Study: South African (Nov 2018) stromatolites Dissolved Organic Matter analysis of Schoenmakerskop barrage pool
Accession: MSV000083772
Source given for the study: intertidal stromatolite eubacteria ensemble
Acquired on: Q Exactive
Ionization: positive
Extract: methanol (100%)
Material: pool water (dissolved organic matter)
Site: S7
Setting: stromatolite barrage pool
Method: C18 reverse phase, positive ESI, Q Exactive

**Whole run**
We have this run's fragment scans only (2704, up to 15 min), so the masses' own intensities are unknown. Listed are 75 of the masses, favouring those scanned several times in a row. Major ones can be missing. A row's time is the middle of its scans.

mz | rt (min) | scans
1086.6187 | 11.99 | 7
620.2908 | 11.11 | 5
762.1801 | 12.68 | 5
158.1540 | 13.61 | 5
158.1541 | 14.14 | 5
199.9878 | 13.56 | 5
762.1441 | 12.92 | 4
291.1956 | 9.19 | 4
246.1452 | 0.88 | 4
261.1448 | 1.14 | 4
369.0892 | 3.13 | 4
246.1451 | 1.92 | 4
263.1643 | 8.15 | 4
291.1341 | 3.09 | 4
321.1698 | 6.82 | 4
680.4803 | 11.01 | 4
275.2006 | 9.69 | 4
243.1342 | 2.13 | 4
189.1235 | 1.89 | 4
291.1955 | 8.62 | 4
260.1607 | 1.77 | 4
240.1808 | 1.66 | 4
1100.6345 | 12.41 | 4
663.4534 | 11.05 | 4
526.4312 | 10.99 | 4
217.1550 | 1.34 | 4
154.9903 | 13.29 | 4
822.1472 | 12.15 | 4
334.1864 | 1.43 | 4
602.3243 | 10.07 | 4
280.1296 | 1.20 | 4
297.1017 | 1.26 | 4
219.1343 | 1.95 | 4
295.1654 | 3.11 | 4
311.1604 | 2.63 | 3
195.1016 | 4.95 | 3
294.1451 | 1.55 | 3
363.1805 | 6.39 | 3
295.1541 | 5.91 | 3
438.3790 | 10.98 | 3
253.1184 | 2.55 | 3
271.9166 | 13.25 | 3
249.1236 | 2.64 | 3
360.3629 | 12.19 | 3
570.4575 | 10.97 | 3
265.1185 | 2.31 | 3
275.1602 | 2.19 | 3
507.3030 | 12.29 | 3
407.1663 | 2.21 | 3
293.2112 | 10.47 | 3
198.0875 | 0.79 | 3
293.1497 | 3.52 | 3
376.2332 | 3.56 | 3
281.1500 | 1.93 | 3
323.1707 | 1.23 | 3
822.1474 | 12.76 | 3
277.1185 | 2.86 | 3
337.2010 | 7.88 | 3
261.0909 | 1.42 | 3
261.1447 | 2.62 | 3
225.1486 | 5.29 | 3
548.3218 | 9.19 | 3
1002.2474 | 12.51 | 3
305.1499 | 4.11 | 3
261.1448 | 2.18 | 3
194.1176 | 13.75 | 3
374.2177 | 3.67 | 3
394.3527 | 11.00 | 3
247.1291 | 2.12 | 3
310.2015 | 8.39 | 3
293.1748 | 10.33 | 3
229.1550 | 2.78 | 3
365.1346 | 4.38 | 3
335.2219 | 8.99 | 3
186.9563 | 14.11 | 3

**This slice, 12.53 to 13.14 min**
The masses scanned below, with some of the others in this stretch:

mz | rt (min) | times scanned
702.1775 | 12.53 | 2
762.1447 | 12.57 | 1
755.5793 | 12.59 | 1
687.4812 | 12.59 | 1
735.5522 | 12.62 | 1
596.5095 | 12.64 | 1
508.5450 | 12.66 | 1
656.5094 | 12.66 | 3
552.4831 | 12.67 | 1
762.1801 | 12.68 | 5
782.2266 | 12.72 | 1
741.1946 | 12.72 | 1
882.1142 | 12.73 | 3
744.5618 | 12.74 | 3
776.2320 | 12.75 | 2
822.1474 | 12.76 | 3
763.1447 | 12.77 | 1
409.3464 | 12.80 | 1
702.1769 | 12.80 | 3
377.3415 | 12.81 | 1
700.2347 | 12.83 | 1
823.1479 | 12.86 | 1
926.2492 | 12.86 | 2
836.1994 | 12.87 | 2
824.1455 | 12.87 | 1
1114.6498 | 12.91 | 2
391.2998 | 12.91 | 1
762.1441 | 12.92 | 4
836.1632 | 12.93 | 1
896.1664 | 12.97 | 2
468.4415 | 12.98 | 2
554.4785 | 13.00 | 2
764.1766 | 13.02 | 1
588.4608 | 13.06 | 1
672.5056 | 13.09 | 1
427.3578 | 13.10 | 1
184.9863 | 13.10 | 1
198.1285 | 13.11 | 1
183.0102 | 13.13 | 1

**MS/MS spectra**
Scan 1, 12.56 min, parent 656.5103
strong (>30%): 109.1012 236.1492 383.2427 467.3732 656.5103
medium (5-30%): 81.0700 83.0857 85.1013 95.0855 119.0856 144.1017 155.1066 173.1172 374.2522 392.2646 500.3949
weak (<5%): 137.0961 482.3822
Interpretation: The ion is C37H70NO8+.
Fragment ions: 81.0700 = C6H9+; 83.0857 = C6H11+; 85.1013 = C6H13+; 95.0855 = C7H11+; 109.1012 = C8H13+; 119.0856 = C9H11+; 137.0961 = C9H13O+; 155.1066 = C9H15O2+; 173.1172 = C9H17O3+; 236.1492 = C10H22NO5+; 383.2427 = C21H35O6+; 392.2646 = C19H38NO7+; 467.3732 = C28H51O5+; 500.3949 = C28H54NO6+; 656.5103 = C37H70NO8+ precursor

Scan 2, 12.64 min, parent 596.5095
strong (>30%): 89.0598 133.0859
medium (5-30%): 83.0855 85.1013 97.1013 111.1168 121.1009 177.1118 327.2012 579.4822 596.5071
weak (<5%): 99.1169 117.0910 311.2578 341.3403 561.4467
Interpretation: Ion C32H70NO8+, likely [M+NH4]+ of C32H66O8; structure open.
Fragment ions: 83.0855 = C6H11+; 85.1013 = C6H13+; 97.1013 = C7H13+; 99.1169 = C7H15+; 111.1168 = C8H15+; 117.0910 = C6H13O2+; 311.2578 = C19H35O3+; 327.2012 = C14H31O8+; 579.4822 = C32H67O8+; 596.5071 = C32H70NO8+ precursor
Possible structures for C32H66O8 [M+NH4]+ (probability): CCCCCCCCCCCCCCCCCCOCCOCCOCCOCCOCCOCCOCCO (0.51); something else (0.49)

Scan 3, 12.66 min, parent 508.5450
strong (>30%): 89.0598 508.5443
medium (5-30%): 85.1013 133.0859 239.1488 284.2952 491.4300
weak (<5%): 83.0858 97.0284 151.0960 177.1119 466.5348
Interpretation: Neutral losses: C2H2O to 466.5348. By mass alone: 133.0859 C6H13O3+, 97.0284 C5H5O2+, 89.0598 C4H9O2+, 85.1013 C6H13+. Often a marker: 133.0859 (polyethylene glycol unit), 89.0598 (polyethylene glycol unit); isomers are possible.

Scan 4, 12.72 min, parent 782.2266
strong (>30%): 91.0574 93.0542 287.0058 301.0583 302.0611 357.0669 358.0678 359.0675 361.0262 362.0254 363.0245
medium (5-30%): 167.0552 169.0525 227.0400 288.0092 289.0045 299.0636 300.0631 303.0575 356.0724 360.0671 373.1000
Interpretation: By mass alone: 93.0542 C3H9O3+.

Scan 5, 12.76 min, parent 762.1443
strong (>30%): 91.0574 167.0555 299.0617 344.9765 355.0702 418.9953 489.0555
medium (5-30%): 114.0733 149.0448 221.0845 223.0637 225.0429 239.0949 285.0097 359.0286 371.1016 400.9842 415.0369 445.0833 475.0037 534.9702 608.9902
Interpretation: Likely siloxane background ion.

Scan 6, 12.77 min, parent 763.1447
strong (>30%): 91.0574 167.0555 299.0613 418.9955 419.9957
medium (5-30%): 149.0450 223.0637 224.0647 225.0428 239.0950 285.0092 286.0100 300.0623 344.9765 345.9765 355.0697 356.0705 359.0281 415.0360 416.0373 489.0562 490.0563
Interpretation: Unassigned.

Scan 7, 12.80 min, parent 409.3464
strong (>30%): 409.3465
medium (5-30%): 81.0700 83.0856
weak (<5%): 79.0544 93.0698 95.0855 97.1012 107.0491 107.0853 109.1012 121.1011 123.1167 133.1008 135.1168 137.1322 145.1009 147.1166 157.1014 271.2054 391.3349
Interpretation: The ion is C29H45O+.
Fragment ions: 79.0544 = C6H7+; 81.0700 = C6H9+; 83.0856 = C6H11+; 93.0698 = C7H9+; 95.0855 = C7H11+; 97.1012 = C7H13+; 107.0491 = C7H7O+; 107.0853 = C8H11+; 109.1012 = C8H13+; 123.1167 = C9H15+; 133.1008 = C10H13+; 135.1168 = C10H15+; 137.1322 = C10H17+; 145.1009 = C11H13+; 147.1166 = C11H15+; 157.1014 = C12H13+; 271.2054 = C19H27O+; 391.3349 = C29H43+; 409.3465 = C29H45O+ precursor

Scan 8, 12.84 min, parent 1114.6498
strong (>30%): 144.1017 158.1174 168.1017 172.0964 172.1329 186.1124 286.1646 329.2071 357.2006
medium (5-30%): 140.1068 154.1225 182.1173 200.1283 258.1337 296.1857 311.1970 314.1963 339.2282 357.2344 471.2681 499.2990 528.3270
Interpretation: Ion C53H92N7O18+, likely [M+NH4]+ of C53H88N6O18; structure open. Likely class: Peptidomimetics.
Fragment ions: 140.1068 = C8H14NO+; 144.1017 = C7H14NO2+; 154.1225 = C9H16NO+; 158.1174 = C8H16NO2+; 168.1017 = C9H14NO2+; 172.0964 = C8H14NO3+; 172.1329 = C9H18NO2+; 182.1173 = C10H16NO2+; 186.1124 = C9H16NO3+; 200.1283 = C10H18NO3+; 258.1337 = C12H20NO5+; 286.1646 = C14H24NO5+; 296.1857 = C16H26NO4+; 314.1963 = C16H28NO5+; 329.2071 = C16H29N2O5+; 357.2006 = C15H27N5O5+•; 357.2344 = C13H33N4O7+; 471.2681 = C35H35O+; 499.2990 = C37H39O+

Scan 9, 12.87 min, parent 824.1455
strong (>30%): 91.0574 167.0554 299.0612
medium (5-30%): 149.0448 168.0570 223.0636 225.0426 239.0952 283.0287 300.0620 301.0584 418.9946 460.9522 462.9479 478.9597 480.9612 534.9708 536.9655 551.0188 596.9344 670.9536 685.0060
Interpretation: Likely siloxane background ion.

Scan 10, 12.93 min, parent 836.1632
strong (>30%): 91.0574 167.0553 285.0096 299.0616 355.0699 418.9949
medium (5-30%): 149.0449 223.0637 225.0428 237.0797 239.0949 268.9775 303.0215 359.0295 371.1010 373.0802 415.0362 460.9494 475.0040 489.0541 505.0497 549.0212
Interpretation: Likely siloxane background ion.

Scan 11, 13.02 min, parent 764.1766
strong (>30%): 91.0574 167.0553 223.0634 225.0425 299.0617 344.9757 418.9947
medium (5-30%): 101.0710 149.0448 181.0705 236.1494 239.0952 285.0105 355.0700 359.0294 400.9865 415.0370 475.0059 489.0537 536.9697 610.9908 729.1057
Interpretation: Likely siloxane background ion.

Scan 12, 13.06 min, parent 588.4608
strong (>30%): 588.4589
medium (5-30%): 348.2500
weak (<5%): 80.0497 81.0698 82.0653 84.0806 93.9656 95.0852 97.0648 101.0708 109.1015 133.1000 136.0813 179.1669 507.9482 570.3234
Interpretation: Ion C34H63NNaO5+, likely [M+Na]+ of C34H63NO5; structure open. Another ion of the same compound would help confirm this.
Fragment ions: 80.0497 = C5H6N+; 81.0698 = C6H9+; 82.0653 = C5H8N+; 84.0806 = C5H10N+; 95.0852 = C7H11+; 97.0648 = C6H9O+; 109.1015 = C8H13+; 348.2500 = C19H35NNaO3+; 588.4589 = C34H63NNaO5+ precursor

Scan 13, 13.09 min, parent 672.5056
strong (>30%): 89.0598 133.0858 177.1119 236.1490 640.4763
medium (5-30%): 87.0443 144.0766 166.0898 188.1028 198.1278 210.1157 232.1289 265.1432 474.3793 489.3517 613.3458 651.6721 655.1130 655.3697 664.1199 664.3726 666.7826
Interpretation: By mass alone: 144.0766 C5H10N3O2+, 133.0858 C6H13O3+, 89.0598 C4H9O2+, 87.0443 C4H7O2+. Often a marker: 133.0858 (polyethylene glycol unit), 89.0598 (polyethylene glycol unit); isomers are possible.

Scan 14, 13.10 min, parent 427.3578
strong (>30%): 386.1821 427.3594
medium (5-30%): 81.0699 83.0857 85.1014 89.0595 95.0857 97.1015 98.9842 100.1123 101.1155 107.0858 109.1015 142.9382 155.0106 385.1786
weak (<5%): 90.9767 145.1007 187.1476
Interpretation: By mass alone: 109.1015 C8H13+, 107.0858 C8H11+, 100.1123 C6H14N+, 97.1015 C7H13+, 95.0857 C7H11+, 89.0595 C4H9O2+, 85.1014 C6H13+, 83.0857 C6H11+, 81.0699 C6H9+.

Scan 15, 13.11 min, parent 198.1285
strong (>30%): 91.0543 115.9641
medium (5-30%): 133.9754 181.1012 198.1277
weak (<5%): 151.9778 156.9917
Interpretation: The ion is C14H16N+. Likely class: Benzene and substituted derivatives.
Fragment ions: 91.0543 = C7H7+; 181.1012 = C14H13+; 198.1277 = C14H16N+ precursor

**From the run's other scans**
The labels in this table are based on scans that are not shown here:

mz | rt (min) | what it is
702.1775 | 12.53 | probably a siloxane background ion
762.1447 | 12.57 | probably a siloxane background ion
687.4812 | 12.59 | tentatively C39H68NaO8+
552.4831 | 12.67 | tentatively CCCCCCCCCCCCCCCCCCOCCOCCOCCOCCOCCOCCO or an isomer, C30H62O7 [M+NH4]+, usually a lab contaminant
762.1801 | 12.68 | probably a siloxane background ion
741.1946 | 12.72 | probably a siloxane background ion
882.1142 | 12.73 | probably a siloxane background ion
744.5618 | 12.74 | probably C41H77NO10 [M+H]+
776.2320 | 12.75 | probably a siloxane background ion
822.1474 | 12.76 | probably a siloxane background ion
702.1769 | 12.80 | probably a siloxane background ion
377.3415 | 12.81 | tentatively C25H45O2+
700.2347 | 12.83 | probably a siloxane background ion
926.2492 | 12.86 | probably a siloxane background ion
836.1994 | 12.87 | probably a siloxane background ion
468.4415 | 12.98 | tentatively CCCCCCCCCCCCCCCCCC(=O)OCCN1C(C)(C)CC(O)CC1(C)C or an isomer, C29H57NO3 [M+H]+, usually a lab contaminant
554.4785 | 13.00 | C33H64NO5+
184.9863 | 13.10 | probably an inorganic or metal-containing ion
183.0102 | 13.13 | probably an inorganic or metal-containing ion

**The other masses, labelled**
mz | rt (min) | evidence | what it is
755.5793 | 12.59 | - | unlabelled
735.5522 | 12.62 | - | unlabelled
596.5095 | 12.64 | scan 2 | probably C32H66O8 [M+NH4]+
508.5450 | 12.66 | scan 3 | unlabelled
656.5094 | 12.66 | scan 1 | C37H70NO8+
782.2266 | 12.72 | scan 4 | unlabelled
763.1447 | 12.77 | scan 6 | unlabelled
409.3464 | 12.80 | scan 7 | C29H45O+
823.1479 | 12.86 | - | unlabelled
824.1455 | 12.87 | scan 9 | probably a siloxane background ion
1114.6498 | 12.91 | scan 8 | probably C53H88N6O18 [M+NH4]+
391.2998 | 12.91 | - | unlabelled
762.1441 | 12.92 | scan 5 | probably a siloxane background ion
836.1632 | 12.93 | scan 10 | probably a siloxane background ion
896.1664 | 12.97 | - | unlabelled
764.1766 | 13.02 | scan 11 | probably a siloxane background ion
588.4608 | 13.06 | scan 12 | probably C34H63NO5 [M+Na]+
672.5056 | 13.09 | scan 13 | unlabelled
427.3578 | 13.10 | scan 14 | unlabelled
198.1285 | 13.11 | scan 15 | C14H16N+